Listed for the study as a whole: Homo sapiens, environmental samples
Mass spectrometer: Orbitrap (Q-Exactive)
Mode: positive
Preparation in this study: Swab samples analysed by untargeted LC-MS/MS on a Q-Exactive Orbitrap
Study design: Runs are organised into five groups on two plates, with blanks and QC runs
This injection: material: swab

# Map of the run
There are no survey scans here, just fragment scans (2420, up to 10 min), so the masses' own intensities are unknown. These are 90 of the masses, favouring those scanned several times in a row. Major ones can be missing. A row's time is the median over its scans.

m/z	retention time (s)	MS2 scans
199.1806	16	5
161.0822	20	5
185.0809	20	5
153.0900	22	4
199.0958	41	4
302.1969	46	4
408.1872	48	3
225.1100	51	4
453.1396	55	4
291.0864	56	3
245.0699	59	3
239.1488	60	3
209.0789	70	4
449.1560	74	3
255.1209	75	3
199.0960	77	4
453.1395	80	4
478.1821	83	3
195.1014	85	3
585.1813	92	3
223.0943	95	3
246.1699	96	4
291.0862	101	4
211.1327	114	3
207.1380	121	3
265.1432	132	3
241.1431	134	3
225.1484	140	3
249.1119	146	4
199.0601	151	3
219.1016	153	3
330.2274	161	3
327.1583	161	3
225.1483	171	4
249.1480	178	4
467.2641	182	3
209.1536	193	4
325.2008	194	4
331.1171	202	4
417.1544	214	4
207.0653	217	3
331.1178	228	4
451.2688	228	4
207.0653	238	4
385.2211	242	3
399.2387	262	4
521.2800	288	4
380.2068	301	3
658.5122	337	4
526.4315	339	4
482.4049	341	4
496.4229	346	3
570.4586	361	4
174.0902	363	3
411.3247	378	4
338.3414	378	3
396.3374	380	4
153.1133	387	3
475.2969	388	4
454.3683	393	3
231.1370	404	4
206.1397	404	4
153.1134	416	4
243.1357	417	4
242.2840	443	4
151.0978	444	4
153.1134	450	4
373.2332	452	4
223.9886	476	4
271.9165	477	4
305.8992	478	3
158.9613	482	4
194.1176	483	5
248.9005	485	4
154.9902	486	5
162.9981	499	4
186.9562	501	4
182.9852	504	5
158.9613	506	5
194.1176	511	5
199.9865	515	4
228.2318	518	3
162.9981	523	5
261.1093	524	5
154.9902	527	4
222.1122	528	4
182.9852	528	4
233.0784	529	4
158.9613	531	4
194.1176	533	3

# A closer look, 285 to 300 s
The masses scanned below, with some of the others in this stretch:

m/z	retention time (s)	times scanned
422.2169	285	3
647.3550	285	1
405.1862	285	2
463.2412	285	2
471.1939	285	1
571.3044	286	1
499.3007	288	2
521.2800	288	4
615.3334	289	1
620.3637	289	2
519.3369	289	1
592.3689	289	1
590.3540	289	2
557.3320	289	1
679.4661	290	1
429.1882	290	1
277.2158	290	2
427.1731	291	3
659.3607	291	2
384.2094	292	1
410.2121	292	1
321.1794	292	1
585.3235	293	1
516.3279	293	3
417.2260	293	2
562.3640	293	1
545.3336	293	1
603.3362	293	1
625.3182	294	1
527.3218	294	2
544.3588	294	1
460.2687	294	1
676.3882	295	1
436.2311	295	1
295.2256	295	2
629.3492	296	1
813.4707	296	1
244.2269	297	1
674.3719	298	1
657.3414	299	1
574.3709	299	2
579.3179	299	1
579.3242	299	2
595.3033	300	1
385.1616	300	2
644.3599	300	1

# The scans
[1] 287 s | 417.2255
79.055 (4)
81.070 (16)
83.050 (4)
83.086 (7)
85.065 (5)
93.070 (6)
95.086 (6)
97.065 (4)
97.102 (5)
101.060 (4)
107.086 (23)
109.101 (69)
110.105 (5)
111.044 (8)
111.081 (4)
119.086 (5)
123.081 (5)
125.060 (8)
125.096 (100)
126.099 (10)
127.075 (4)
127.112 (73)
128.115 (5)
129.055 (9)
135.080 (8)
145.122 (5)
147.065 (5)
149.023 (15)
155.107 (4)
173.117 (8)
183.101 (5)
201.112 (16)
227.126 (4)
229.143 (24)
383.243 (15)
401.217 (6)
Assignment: Fragments with one fitting formula: 129.055 C6H9O3+, 127.112 C8H15O+, 109.101 C8H13+, 107.086 C8H11+, 81.070 C6H9+. Formula candidates: C24H33O6+ 0.24. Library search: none.

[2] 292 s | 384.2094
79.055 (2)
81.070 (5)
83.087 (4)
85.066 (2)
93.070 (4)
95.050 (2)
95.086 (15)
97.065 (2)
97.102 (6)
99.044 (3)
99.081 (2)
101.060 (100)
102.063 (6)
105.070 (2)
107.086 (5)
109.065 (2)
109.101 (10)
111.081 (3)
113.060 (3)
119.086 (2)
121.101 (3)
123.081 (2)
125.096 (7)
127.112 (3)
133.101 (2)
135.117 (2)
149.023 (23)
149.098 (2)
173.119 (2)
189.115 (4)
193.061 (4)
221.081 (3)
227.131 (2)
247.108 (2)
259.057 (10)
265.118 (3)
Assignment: Fragments with one fitting formula: 109.101 C8H13+, 101.060 C5H9O2+, 97.102 C7H13+, 95.086 C7H11+. Formula: undetermined. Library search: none.

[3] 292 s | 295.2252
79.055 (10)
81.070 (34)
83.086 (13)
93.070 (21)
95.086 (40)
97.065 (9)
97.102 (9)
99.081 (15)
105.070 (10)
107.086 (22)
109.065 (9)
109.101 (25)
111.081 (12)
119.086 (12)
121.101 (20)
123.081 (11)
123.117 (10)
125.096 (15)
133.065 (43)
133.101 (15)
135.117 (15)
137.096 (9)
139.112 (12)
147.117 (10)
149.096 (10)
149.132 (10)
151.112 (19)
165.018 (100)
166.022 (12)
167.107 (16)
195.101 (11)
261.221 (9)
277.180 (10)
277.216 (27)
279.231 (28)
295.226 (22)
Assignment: Precursor loses H2O to 277.216. Assigned product ions: 133.065 C9H9O+, 95.086 C7H11+, 81.070 C6H9+. C18H31O3+; most likely C18H30O3 as [M+H]+. No structure assigned.

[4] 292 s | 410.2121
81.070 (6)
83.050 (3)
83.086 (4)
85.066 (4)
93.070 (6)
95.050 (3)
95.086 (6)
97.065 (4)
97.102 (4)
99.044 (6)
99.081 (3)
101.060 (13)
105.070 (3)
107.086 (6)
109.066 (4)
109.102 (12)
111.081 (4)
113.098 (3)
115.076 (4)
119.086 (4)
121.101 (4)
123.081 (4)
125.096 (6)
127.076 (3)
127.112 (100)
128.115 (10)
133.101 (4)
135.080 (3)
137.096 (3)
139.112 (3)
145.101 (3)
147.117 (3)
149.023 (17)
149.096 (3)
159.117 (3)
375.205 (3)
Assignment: Fragments with one fitting formula: 127.112 C8H15O+, 109.102 C8H13+, 107.086 C8H11+, 101.060 C5H9O2+, 95.086 C7H11+. Formula candidates: C25H29FNO3+ 0.58. The first would be C25H28FNO3 as [M+H]+. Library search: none.

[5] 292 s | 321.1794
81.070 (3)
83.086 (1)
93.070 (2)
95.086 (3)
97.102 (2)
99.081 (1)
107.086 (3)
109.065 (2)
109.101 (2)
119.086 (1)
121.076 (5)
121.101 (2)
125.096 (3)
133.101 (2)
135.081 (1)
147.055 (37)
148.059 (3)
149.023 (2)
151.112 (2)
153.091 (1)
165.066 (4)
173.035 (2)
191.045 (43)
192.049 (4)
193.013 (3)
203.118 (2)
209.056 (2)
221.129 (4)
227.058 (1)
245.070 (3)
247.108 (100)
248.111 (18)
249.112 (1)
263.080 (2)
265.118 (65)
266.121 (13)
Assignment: Precursor loses C4H8 to 265.118. Fragments with one fitting formula: 121.076 C7H9N2+. Formula candidates: C17H25N2O4+ 0.09. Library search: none.

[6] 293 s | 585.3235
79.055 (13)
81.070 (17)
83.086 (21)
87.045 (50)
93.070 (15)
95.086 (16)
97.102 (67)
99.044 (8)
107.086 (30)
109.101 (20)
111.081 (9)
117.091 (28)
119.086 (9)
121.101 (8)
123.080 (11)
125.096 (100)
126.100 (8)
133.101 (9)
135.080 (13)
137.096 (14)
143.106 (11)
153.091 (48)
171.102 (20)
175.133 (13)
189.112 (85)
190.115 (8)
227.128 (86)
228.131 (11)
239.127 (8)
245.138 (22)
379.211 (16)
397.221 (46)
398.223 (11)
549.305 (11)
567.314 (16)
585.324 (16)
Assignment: Precursor loses H2O to 567.314. Ion formula probably C30H49O11+.

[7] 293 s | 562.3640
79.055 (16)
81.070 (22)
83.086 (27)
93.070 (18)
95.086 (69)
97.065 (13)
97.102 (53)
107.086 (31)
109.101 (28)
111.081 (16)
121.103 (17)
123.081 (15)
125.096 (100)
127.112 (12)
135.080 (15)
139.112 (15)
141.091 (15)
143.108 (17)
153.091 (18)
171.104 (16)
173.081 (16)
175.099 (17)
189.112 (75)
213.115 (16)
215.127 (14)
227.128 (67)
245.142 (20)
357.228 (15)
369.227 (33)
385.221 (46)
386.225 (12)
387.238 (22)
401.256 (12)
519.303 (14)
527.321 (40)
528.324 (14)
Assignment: Fragments with one fitting formula: 109.101 C8H13+, 107.086 C8H11+, 97.102 C7H13+, 95.086 C7H11+, 83.086 C6H11+. Formula: undetermined. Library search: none.

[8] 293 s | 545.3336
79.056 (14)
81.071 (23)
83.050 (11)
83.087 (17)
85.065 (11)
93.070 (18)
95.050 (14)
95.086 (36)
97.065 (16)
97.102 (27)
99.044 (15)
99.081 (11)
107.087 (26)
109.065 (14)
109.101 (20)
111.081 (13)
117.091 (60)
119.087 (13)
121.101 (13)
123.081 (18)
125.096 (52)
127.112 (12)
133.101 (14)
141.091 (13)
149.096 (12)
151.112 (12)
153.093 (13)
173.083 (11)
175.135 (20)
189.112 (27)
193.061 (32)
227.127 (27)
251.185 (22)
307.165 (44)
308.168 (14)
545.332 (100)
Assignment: Fragments with one fitting formula: 117.091 C6H13O2+, 109.101 C8H13+, 97.102 C7H13+, 95.086 C7H11+, 93.070 C7H9+. Formula candidates: C29H45N4O6+ 0.08. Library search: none.

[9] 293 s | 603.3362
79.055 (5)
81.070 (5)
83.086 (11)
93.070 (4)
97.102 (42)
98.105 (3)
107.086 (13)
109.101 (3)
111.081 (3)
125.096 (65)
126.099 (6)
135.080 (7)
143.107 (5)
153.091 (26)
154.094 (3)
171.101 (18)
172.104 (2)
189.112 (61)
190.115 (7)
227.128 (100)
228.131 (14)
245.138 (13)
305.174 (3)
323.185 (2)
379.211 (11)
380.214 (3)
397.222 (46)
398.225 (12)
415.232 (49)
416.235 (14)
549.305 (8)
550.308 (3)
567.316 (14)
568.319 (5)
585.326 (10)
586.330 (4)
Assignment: Precursor loses H2O to 585.326, 2 H2O to 567.316. Peaks explained: 415.232 C21H35O8+, 397.222 C21H33O7+, 227.128 C12H19O4+, 189.112 C9H17O4+. Ion formula probably C30H51O12+.

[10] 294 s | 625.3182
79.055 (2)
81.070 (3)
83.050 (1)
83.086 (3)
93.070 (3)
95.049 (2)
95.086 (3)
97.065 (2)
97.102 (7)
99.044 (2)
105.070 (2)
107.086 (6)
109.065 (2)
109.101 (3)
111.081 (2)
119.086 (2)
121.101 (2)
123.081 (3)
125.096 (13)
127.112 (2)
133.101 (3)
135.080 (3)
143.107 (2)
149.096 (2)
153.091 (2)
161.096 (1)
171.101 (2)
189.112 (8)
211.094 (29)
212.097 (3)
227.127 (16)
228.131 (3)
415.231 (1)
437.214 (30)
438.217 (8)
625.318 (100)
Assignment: Assigned ions: 437.214 C21H34NaO8+, 227.127 C12H19O4+, 211.094 C9H16NaO4+, 189.112 C9H17O4+, 107.086 C8H11+, 97.102 C7H13+. Ion formula probably C30H50NaO12+.

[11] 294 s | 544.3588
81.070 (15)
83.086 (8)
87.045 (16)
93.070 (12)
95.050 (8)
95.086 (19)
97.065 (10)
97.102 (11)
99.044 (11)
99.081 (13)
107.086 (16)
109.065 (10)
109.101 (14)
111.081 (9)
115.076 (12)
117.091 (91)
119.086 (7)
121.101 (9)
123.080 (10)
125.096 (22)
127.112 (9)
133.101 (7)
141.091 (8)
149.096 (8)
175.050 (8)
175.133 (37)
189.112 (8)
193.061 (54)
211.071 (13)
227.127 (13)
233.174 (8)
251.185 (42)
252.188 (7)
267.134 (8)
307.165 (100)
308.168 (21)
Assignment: Fragments with one fitting formula: 117.091 C6H13O2+, 107.086 C8H11+, 95.086 C7H11+, 87.045 C4H7O2+, 81.070 C6H9+. Formula: undetermined. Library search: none.

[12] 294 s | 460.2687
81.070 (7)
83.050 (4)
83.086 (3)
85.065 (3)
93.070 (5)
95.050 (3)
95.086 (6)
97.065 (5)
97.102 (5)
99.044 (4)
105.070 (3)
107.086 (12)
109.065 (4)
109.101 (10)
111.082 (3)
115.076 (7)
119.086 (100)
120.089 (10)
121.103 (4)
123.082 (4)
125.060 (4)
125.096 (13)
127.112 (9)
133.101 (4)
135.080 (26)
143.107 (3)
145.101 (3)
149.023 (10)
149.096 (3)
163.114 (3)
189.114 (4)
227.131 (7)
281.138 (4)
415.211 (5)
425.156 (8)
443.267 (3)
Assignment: Ion formula probably C25H35N5NaO2+. This scan alone may not settle the call.

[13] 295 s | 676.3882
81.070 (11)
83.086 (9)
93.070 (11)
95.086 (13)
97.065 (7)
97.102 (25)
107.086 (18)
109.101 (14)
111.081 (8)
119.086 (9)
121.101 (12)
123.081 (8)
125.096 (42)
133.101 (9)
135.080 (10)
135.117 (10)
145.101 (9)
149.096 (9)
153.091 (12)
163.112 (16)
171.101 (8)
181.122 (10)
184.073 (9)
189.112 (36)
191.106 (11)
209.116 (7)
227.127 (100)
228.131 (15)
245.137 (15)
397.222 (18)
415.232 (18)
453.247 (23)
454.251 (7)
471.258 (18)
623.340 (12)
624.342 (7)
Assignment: Fragments with one fitting formula: 109.101 C8H13+, 107.086 C8H11+, 97.102 C7H13+, 95.086 C7H11+, 81.070 C6H9+. Formula candidates: C33H58NO13+ 0.21. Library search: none.

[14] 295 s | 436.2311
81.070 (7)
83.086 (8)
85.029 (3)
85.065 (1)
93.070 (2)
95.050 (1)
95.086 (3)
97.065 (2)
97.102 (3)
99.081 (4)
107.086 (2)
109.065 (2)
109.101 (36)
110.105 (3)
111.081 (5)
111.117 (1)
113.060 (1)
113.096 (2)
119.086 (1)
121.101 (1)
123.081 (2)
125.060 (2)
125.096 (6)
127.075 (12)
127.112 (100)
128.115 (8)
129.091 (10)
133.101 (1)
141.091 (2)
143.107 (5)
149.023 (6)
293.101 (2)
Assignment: Fragments with one fitting formula: 129.091 C7H13O2+, 127.112 C8H15O+, 127.075 C7H11O2+, 109.101 C8H13+, 83.086 C6H11+. Formula candidates: C23H34NO7+ 0.16. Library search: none.

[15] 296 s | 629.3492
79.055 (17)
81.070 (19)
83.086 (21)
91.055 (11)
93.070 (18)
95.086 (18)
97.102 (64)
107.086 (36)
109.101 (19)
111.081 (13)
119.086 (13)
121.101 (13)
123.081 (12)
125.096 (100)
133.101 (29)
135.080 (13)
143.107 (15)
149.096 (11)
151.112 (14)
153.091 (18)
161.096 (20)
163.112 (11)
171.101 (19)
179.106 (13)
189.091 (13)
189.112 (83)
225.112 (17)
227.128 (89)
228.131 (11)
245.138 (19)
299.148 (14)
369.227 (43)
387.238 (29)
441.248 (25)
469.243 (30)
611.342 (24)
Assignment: Ion formula probably C32H53O12+. This scan alone may not settle the call.

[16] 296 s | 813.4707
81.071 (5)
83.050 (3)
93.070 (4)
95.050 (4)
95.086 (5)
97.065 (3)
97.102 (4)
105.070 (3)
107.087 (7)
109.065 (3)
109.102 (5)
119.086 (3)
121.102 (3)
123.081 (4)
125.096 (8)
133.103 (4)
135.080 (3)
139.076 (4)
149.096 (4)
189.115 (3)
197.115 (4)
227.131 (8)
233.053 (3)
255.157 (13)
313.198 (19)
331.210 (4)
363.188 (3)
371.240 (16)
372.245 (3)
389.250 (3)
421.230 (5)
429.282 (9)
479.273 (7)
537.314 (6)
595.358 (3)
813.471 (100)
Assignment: Fragments with one fitting formula: 109.102 C8H13+, 95.086 C7H11+, 95.050 C6H7O+, 93.070 C7H9+, 81.071 C6H9+. Formula: undetermined. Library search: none.

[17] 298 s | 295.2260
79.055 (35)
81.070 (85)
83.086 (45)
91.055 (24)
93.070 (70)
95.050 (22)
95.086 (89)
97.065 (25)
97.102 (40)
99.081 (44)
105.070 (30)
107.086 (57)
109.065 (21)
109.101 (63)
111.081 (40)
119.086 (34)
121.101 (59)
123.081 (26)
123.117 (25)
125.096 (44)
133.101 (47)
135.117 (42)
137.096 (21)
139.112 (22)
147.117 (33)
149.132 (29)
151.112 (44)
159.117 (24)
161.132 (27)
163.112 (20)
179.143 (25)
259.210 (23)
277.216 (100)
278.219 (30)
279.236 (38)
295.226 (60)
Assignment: Fragments: 277.216 C18H29O2+, 95.086 C7H11+, 93.070 C7H9+, 81.070 C6H9+. Composition C18H31O3+; not identified further.

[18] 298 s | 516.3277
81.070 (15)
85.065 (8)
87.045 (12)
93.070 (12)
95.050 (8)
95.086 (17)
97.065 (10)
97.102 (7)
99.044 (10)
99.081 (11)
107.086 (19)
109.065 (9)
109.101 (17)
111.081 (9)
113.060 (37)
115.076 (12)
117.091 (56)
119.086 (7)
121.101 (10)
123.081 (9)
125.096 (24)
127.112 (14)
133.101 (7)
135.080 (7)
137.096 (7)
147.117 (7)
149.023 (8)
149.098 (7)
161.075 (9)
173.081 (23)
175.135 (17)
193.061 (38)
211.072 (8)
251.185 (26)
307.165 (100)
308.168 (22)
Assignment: Fragments with one fitting formula: 117.091 C6H13O2+, 113.060 C6H9O2+, 109.101 C8H13+, 107.086 C8H11+, 95.086 C7H11+. Formula: undetermined. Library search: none.

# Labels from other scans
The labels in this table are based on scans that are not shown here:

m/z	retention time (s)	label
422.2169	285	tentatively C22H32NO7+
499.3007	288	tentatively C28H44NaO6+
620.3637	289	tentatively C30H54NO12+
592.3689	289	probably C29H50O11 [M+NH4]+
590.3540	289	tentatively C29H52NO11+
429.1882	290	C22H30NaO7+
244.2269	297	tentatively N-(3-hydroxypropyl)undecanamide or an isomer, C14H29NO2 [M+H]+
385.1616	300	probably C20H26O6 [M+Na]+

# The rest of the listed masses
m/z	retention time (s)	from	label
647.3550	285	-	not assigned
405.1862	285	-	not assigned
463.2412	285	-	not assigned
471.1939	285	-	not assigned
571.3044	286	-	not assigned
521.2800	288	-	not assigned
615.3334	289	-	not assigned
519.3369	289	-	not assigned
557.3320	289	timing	probably [M+H-H2O]+ of the molecule that gives 592.3689 (C29H50O11)
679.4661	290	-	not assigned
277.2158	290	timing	probably [M+H-H2O]+ of the molecule that gives 295.2256 (C18H30O3)
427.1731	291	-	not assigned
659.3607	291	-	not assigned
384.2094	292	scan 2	not assigned
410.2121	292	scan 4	not assigned
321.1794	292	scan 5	not assigned
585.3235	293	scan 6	tentatively C30H49O11+
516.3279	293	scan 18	not assigned
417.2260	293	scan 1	not assigned
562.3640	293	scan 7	not assigned
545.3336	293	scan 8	not assigned
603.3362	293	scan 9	tentatively C30H51O12+
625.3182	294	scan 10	tentatively C30H50NaO12+
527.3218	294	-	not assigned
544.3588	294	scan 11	not assigned
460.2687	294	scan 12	tentatively C25H35N5NaO2+
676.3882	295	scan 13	not assigned
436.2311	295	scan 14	not assigned
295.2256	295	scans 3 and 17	probably C18H30O3 [M+H]+
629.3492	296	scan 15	tentatively C32H53O12+
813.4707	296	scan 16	not assigned
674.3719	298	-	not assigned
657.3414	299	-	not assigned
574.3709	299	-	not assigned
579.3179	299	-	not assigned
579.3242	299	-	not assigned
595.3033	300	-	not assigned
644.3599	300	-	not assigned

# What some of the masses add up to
- At 289 s, 2 masses probably come from one molecule, C29H50O11: 592.3689 [M+NH4]+ and 557.3320 [M+H-H2O]+.
- At 295 s, 2 masses probably come from one molecule, C18H30O3: 295.2256 [M+H]+ and 277.2158 [M+H-H2O]+.